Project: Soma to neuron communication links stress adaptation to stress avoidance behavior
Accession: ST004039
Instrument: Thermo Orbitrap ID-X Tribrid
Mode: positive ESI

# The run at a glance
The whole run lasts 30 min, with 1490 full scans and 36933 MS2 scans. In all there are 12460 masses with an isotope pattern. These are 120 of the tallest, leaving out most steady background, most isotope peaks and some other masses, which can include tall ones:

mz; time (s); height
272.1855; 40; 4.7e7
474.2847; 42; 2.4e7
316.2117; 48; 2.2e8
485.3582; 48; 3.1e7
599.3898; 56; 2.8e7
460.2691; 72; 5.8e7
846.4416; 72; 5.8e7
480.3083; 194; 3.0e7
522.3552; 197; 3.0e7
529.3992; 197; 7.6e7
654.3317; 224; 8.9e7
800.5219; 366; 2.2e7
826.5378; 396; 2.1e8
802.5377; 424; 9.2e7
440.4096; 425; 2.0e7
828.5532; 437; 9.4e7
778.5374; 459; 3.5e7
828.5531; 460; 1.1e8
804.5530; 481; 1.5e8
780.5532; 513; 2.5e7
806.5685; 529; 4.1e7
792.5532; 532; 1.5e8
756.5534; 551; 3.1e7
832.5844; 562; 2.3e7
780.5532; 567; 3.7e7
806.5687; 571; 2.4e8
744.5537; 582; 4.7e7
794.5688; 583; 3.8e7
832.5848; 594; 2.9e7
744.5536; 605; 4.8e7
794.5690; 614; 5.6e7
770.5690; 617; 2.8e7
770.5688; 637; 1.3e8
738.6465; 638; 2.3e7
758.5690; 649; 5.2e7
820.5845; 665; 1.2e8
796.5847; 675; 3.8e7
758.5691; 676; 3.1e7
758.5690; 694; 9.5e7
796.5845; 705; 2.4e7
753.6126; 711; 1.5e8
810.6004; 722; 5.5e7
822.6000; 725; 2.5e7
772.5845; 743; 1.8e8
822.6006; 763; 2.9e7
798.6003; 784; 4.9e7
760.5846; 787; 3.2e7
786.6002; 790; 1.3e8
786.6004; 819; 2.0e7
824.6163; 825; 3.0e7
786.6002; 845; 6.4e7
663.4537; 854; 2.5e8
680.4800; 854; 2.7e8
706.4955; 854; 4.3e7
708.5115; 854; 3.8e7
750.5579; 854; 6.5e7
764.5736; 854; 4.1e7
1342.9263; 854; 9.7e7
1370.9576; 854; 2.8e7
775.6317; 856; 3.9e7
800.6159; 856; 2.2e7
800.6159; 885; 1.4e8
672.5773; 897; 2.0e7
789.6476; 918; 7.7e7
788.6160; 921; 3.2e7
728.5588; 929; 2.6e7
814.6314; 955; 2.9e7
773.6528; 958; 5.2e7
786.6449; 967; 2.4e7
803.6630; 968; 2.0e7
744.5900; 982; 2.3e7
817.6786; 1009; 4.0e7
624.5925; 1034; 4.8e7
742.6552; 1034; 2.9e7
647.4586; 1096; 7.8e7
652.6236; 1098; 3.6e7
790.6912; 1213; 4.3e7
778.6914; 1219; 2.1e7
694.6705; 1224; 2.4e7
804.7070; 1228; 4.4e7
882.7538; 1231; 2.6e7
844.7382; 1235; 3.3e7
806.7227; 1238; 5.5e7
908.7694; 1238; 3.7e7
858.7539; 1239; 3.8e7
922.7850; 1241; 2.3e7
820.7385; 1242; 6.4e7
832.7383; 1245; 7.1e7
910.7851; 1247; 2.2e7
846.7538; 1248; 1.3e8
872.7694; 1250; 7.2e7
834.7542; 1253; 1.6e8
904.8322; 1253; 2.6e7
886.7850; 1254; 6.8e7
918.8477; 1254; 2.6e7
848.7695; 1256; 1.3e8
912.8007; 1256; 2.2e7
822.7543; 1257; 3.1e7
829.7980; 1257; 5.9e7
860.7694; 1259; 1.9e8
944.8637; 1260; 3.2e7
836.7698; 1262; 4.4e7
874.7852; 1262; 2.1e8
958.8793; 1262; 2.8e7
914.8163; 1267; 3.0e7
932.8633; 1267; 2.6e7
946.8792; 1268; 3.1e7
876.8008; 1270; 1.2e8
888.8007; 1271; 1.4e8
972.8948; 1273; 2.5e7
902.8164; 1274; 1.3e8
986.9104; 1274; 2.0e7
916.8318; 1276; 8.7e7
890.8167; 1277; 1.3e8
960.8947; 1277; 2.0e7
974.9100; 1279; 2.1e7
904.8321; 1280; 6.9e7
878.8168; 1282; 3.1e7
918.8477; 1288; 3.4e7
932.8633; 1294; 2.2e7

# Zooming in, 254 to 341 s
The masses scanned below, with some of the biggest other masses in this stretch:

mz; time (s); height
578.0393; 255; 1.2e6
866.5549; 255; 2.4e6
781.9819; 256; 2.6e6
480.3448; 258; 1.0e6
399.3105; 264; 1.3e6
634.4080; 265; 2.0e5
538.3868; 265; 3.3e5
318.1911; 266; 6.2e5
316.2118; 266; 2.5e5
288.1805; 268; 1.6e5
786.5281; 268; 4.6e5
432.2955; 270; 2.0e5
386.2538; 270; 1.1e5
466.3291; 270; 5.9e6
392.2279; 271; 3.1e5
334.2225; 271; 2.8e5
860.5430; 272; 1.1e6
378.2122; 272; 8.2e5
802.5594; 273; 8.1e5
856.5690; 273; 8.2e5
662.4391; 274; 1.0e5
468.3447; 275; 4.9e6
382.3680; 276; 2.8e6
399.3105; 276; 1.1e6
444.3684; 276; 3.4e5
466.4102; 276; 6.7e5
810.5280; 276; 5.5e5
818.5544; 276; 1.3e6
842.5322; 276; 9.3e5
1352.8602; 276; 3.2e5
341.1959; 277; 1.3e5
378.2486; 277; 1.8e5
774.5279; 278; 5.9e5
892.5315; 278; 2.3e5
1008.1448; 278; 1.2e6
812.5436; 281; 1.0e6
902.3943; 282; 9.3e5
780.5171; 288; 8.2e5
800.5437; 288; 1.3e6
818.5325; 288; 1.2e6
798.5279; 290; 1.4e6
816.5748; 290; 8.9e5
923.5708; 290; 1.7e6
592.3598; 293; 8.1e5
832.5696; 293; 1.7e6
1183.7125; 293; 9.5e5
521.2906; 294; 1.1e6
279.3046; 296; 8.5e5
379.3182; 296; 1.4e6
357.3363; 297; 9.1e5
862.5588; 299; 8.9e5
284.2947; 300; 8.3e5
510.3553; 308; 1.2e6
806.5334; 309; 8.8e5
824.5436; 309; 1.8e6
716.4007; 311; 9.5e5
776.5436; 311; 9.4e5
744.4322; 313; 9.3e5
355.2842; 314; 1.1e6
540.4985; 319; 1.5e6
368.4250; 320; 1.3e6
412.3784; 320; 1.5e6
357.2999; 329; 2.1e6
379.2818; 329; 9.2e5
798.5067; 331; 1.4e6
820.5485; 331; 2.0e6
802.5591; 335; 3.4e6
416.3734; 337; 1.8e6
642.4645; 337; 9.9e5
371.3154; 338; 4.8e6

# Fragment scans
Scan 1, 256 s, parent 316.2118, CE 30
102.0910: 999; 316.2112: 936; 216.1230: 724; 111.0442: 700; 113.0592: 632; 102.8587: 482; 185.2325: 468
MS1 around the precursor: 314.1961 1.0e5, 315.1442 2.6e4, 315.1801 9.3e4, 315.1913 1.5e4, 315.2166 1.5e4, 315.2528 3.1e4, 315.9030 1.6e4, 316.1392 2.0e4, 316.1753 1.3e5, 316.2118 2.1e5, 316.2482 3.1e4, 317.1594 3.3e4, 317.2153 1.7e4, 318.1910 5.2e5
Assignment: Tentative composition C16H30NO5+.
Fragment ions: 102.0910 = C5H12NO+; 111.0442 = C6H7O2+; 113.0592 = C6H9O2+; 216.1230 = C10H18NO4+ loss of C6H12O; 316.2112 = C16H30NO5+ (precursor)
Chance of each structure for C16H29NO5 [M+H]+: COC(=O)CCC(=O)OCCN1C(C)(C)CC(O)CC1(C)C: 16%; other: 84%

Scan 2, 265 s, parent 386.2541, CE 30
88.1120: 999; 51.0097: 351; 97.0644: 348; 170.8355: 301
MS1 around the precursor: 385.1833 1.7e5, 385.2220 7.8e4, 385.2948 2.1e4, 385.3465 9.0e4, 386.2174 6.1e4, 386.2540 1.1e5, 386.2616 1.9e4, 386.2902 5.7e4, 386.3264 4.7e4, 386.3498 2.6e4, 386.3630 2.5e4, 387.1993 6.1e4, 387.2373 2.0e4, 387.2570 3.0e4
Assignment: Tentative composition C20H36NO6+. This scan alone may not settle the call. The spectrum may be mixed.
Fragment ions: 97.0644 = C6H9O+

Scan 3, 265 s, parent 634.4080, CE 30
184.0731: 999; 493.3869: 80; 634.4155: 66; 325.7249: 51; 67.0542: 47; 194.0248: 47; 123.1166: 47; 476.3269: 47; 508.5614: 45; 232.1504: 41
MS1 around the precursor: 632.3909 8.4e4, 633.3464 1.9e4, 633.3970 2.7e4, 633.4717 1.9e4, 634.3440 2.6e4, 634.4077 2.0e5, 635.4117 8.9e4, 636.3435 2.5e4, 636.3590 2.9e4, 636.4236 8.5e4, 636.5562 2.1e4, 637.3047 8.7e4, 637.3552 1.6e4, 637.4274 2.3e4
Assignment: Tentative composition C32H61NO9P+. Likely class: Glycerophospholipids.
Fragment ions: 67.0542 = C5H7+; 123.1166 = C9H15+; 184.0731 = C5H15NO4P+; 493.3869 = C30H53O5+ loss of C2H8NO4P

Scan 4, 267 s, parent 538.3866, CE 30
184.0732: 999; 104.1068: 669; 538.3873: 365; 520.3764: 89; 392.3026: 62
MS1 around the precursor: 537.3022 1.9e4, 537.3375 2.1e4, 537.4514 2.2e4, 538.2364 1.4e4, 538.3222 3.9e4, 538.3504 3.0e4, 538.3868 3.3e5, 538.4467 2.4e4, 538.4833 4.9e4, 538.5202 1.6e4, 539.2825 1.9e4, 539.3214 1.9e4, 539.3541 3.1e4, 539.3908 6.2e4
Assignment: A weak lead: LPC 19:0, C27H56NO7P, [M+H]+.
Fragment ions: 104.1068 = C5H14NO+; 184.0732 = C5H15NO4P+; 520.3764 = C27H55NO6P+ loss of H2O; 538.3873 = C27H57NO7P+ (precursor)

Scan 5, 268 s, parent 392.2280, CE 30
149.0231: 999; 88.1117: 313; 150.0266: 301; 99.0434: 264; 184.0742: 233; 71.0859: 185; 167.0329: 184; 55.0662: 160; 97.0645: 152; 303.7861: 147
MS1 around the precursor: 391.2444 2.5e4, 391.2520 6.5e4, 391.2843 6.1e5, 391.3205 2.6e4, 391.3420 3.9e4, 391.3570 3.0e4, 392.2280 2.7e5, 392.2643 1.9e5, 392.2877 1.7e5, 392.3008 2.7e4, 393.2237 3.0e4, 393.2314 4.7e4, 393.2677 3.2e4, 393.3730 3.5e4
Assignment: Tentative composition C18H34NO8+. Another ion of the same compound would help confirm this. The spectrum may be mixed.
Fragment ions: 71.0859 = C5H11+; 88.1117 = C5H14N+; 97.0645 = C6H9O+; 99.0434 = C5H7O2+; 149.0231 = C8H5O3+; 167.0329 = C8H7O4+

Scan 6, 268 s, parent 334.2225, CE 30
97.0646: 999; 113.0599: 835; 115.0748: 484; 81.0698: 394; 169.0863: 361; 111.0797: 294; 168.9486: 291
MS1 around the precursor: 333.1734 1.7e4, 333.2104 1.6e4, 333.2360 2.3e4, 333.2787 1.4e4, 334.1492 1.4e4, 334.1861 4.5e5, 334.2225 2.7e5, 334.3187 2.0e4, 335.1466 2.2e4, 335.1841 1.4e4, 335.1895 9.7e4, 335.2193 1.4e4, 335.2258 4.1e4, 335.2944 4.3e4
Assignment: Ion C16H32NO6+, likely [M+NH4]+ of C16H28O6; structure open. The spectrum may be mixed.
Fragment ions: 81.0698 = C6H9+; 97.0646 = C6H9O+; 111.0797 = C7H11O+; 113.0599 = C6H9O2+; 115.0748 = C6H11O2+; 169.0863 = C9H13O3+

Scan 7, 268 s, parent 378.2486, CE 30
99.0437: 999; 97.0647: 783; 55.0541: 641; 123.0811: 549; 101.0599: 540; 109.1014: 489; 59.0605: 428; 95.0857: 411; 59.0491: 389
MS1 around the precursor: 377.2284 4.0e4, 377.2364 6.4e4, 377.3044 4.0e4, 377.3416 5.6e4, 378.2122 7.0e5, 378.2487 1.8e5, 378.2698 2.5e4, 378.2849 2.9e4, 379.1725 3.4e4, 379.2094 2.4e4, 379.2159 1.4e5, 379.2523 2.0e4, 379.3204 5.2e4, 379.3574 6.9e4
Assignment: Tentative composition C18H36NO7+. The spectrum may be mixed.
Fragment ions: 55.0541 = C4H7+; 59.0491 = C3H7O+; 95.0857 = C7H11+; 97.0647 = C6H9O+; 99.0437 = C5H7O2+; 101.0599 = C5H9O2+; 109.1014 = C8H13+; 123.0811 = C8H11O+

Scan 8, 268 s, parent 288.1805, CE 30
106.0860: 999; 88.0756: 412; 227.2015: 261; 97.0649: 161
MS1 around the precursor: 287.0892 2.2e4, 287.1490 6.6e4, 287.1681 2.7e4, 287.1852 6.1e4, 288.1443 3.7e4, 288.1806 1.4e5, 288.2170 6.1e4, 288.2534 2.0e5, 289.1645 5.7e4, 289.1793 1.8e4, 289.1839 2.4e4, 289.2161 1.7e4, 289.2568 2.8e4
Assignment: Tentative composition C14H26NO5+. This scan alone may not settle the call. The spectrum may be mixed.
Fragment ions: 88.0756 = C4H10NO+; 97.0649 = C6H9O+ loss of C8H17NO4; 106.0860 = C4H12NO2+ loss of C10H14O3

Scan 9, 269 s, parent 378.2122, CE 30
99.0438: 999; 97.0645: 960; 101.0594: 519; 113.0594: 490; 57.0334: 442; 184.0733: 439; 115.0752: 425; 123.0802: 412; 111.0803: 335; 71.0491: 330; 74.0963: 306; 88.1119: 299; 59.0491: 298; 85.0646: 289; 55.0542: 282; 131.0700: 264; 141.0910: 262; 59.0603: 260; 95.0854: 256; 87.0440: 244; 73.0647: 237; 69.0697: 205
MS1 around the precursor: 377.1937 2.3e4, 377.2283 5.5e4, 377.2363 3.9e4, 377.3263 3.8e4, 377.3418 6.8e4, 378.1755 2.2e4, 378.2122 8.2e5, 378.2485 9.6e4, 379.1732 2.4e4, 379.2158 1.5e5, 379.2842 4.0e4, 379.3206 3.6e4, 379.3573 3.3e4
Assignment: Candidate ion formulas, none certain: C17H32NO8+, score 0.85. Under C17H32NO8+: assigned ions: 141.0910 C8H13O2+, 131.0700 C6H11O3+, 123.0802 C8H11O+, 115.0752 C6H11O2+, 113.0594 C6H9O2+, 111.0803 C7H11O+, 101.0594 C5H9O2+, 99.0438 C5H7O2+, 97.0645 C6H9O+, 95.0854 C7H11+, 87.0440 C4H7O2+, 85.0646 C5H9O+, 73.0647 C4H9O+, 71.0491 C4H7O+, 69.0697 C5H9+, 59.0491 C3H7O+, 57.0334 C3H5O+, 55.0542 C4H7+. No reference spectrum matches.

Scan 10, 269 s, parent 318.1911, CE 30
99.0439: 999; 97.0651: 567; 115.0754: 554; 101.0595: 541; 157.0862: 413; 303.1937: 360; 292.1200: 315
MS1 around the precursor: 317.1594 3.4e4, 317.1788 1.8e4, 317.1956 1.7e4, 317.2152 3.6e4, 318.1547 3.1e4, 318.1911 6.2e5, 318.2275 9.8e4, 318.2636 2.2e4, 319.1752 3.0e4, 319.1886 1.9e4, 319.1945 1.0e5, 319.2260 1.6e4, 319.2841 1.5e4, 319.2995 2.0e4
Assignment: Tentative composition C15H28NO6+.
Fragment ions: 97.0651 = C6H9O+; 99.0439 = C5H7O2+; 101.0595 = C5H9O2+; 115.0754 = C6H11O2+; 157.0862 = C8H13O3+ loss of C7H15NO3

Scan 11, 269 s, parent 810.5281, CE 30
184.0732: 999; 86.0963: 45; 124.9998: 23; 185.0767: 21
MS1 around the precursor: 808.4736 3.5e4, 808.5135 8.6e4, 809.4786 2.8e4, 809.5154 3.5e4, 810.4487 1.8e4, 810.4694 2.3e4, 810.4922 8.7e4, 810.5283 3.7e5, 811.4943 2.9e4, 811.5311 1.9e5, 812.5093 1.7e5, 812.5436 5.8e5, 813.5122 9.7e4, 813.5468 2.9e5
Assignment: Ion C44H77NO10P+, likely [M+H]+ of C44H76NO10P; structure open. Likely class: Glycerophospholipids.
Fragment ions: 86.0963 = C5H12N+; 184.0732 = C5H15NO4P+
Chance of each structure: CCCCCCCCCCCCCCCC(=O)OCC(COP(=O)([O-])OCC[N+](C)(C)C)OC(=O)CCCC=CCC1C=CC(=O)C1=CC1OC1CCCCC as [M+H]+: 4%; CCCCCC=CC=CC(=O)CCCCCCCC(=O)OC(COC(=O)CCCCCCCCc1oc(CCC)c(C)c1C)COP(=O)(O)OCC[N+](C)(C)C as [M+H]+: 3%; CCC=CCC(O)C=CC=CCCCCCCCC(=O)OC(COC(=O)CCCCCCCCc1oc(CCC)c(C)c1C)COP(=O)(O)OCC[N+](C)(C)C as [M+H]+: 3%; CCC=CCC(O)C=CC=CCCCCCCCC(=O)OCC(COP(=O)(O)OCC[N+](C)(C)C)OC(=O)CCCCCCCCc1oc(CCC)c(C)c1C as [M+H]+: 3%; other: 87%

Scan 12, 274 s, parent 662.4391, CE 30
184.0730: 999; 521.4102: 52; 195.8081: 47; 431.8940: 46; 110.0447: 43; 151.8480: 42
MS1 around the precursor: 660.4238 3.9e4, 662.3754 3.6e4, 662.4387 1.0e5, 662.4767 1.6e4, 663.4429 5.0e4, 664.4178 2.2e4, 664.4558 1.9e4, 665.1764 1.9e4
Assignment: Tentative composition C34H65NO9P+.
Fragment ions: 110.0447 = C2H8NO4+; 184.0730 = C5H15NO4P+; 521.4102 = C32H58O3P+ loss of C2H7NO6

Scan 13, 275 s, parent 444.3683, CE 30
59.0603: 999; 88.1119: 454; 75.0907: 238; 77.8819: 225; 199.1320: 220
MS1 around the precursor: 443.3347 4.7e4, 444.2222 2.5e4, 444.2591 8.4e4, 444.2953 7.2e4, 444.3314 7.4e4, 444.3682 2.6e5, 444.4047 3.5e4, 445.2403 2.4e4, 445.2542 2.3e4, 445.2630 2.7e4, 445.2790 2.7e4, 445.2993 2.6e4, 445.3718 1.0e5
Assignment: Small ions: 88.1119 C5H14N+, 59.0603 C2H7N2+. Formula: undetermined. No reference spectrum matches. The spectrum may be mixed.

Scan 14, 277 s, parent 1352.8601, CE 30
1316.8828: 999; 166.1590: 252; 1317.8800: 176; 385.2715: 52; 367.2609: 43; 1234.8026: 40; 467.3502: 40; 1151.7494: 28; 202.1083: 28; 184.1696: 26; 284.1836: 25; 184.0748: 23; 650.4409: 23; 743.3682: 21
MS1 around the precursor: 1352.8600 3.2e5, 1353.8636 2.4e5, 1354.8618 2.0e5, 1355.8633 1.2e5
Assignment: Losses from the precursor: HCl to 1316.8828. Small ions: 166.1590 C11H20N+. Formula: undetermined. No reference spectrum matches.

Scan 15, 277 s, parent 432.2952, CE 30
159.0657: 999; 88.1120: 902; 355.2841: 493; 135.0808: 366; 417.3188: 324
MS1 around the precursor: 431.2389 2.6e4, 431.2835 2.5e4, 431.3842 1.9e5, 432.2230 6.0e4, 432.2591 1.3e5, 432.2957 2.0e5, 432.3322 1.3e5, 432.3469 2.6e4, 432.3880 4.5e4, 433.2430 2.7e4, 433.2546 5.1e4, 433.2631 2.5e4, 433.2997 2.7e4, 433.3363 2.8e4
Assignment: Tentative composition C22H42NO7+. This scan alone may not settle the call. The spectrum may be mixed.
Fragment ions: 88.1120 = C5H14N+; 135.0808 = C9H11O+; 159.0657 = C7H11O4+; 355.2841 = C21H39O4+ loss of CH3NO3

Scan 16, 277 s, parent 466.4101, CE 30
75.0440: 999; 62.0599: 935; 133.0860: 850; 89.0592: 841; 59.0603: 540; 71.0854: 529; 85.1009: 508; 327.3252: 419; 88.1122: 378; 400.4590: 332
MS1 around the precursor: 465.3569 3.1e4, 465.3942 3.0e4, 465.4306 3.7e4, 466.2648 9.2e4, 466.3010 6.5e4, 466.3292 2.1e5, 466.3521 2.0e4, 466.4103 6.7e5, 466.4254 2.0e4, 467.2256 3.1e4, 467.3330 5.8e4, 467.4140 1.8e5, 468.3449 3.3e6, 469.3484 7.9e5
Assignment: Tentative composition C25H56NO6+. This spectrum alone may not be enough to confirm it.
Fragment ions: 71.0854 = C5H11+; 75.0440 = C3H7O2+; 85.1009 = C6H13+

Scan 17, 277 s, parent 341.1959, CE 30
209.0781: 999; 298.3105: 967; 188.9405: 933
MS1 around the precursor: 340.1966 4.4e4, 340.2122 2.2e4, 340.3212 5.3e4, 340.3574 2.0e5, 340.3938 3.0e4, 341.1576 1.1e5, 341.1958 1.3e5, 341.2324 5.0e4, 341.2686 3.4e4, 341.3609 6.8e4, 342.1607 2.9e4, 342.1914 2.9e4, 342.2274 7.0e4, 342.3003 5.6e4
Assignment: Tentative composition C18H29O6+. Another ion of the same compound would help confirm this. The spectrum may be mixed.

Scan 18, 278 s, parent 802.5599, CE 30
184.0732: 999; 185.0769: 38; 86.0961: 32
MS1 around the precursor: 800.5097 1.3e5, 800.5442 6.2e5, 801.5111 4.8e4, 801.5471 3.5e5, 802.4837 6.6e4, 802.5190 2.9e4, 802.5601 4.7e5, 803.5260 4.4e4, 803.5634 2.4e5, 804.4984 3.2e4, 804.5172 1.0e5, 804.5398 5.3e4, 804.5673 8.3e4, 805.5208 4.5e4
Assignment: Tentative composition C43H81NO10P+.
Fragment ions: 184.0732 = C5H15NO4P+

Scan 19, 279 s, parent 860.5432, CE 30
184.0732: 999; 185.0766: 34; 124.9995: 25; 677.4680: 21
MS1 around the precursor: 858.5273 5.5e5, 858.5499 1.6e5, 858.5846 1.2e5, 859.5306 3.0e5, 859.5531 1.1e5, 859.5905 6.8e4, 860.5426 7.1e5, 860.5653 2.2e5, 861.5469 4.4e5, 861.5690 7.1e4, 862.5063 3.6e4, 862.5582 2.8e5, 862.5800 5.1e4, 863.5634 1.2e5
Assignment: Tentative composition C46H80NNaO10P+. Another ion of the same compound would help confirm this.

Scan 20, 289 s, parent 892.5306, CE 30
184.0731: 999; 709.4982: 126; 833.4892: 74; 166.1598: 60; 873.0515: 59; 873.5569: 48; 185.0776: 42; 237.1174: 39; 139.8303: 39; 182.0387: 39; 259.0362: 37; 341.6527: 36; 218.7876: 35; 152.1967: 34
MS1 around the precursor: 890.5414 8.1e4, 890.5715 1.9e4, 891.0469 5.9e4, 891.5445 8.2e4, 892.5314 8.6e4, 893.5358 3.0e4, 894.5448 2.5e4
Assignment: Tentative composition C46H80NNaO12P+. Another ion of the same compound would help confirm this.

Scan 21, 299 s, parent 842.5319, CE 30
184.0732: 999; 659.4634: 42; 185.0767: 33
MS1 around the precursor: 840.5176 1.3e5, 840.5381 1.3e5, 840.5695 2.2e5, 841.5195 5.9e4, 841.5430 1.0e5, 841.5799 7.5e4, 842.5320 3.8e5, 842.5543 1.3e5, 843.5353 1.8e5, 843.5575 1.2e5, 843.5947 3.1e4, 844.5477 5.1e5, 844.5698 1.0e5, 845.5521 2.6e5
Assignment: The ion is C46H78NNaO9P+. Likely class: Glycerophospholipids. Another ion of the same compound would help confirm this.

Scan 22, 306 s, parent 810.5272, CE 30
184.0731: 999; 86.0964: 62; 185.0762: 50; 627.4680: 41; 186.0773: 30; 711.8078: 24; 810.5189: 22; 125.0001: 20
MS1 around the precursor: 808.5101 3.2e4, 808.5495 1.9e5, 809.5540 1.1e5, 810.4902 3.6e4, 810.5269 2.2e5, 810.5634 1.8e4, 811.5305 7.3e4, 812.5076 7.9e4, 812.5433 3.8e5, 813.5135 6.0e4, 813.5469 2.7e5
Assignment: The ion is C42H78NNaO10P+. Likely class: Glycerophospholipids. Another ion of the same compound would help confirm this.
Fragment ions: 86.0964 = C5H12N+; 810.5189 = C42H78NNaO10P+ (precursor)

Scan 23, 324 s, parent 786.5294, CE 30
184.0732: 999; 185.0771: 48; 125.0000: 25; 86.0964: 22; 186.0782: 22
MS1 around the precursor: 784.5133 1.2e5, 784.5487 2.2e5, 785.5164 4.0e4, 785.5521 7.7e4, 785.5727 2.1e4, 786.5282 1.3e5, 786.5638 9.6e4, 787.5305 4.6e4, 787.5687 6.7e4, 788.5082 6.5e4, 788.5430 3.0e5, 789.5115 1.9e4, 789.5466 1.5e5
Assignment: Tentative composition C42H77NO10P+. Likely class: Glycerophospholipids.
Fragment ions: 184.0732 = C5H15NO4P+

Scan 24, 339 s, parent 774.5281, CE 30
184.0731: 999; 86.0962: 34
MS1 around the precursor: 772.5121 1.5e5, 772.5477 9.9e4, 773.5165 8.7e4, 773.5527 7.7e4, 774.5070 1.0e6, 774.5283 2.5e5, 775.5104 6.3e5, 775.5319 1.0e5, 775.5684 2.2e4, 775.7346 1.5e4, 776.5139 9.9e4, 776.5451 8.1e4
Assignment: A weak lead: PS 35:2, C41H76NO10P, [M+H]+. The spectrum may be mixed.
Fragment ions: 184.0731 = C5H15NO4P+

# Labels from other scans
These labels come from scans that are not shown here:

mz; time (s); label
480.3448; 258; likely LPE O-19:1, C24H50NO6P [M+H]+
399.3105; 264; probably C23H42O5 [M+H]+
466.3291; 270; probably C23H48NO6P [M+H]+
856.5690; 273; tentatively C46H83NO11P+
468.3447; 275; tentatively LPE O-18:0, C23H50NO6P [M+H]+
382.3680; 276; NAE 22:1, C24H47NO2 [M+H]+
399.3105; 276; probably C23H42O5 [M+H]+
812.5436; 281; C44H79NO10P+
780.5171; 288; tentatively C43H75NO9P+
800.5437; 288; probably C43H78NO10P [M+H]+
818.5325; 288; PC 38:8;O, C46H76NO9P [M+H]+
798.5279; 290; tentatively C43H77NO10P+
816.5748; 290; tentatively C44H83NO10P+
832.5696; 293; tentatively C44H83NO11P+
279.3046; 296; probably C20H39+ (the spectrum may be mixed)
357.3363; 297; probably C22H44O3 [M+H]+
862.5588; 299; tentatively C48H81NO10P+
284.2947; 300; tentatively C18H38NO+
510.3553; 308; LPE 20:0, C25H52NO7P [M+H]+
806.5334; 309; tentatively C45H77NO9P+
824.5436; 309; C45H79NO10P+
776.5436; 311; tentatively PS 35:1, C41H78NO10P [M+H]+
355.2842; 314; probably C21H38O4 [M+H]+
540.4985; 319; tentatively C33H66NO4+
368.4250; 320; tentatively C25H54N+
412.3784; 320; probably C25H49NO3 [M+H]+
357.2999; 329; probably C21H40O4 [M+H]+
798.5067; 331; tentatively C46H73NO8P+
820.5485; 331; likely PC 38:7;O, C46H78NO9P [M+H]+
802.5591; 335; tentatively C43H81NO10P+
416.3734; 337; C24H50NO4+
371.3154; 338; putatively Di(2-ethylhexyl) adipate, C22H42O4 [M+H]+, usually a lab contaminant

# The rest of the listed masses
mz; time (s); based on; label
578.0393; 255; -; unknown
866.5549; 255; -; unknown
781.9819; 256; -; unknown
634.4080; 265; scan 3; tentatively C32H61NO9P+
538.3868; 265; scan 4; tentatively LPC 19:0, C27H56NO7P [M+H]+
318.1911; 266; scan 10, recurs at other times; tentatively C15H28NO6+ (perhaps background, or a peak's tail)
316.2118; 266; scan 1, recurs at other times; tentatively C16H30NO5+ (perhaps background, or a peak's tail)
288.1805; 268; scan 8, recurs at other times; tentatively C14H26NO5+ (the spectrum may be mixed) (perhaps background, or a peak's tail)
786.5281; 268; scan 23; tentatively C42H77NO10P+
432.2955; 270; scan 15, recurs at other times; tentatively C22H42NO7+ (the spectrum may be mixed) (perhaps background, or a peak's tail)
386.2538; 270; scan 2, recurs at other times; tentatively C20H36NO6+ (the spectrum may be mixed) (perhaps background, or a peak's tail)
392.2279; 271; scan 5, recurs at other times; tentatively C18H34NO8+ (the spectrum may be mixed) (perhaps background, or a peak's tail)
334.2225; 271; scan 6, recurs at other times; probably C16H28O6 [M+NH4]+ (the spectrum may be mixed) (perhaps background, or a peak's tail)
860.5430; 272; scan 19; tentatively C46H80NNaO10P+
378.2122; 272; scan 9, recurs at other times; unknown (perhaps background, or a peak's tail)
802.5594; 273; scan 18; tentatively C43H81NO10P+
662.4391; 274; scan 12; tentatively C34H65NO9P+
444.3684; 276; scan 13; unknown
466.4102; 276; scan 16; tentatively C25H56NO6+
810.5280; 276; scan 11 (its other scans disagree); probably C44H76NO10P [M+H]+
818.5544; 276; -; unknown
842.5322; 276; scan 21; probably C46H78NNaO9P+
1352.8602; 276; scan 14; unknown
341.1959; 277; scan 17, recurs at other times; tentatively C18H29O6+ (the spectrum may be mixed) (perhaps background, or a peak's tail)
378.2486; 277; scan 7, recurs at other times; tentatively C18H36NO7+ (the spectrum may be mixed) (perhaps background, or a peak's tail)
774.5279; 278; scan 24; tentatively PS 35:2, C41H76NO10P [M+H]+ (the spectrum may be mixed)
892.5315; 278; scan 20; tentatively C46H80NNaO12P+
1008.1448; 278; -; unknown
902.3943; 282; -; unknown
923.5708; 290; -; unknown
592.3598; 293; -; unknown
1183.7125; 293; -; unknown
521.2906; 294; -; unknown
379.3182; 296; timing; probably [M+Na]+ of the molecule that gives 357.3363 (C22H44O3)
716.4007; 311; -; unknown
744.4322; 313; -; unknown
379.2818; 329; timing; probably [M+Na]+ of the molecule that gives 357.2999 (C21H40O4)
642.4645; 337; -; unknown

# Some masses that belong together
- At 297 s, 2 masses probably come from one molecule, C22H44O3: 357.3363 [M+H]+ and 379.3182 [M+Na]+.
- At 329 s, 2 masses probably come from one molecule, C21H40O4: 357.2999 [M+H]+ and 379.2818 [M+Na]+.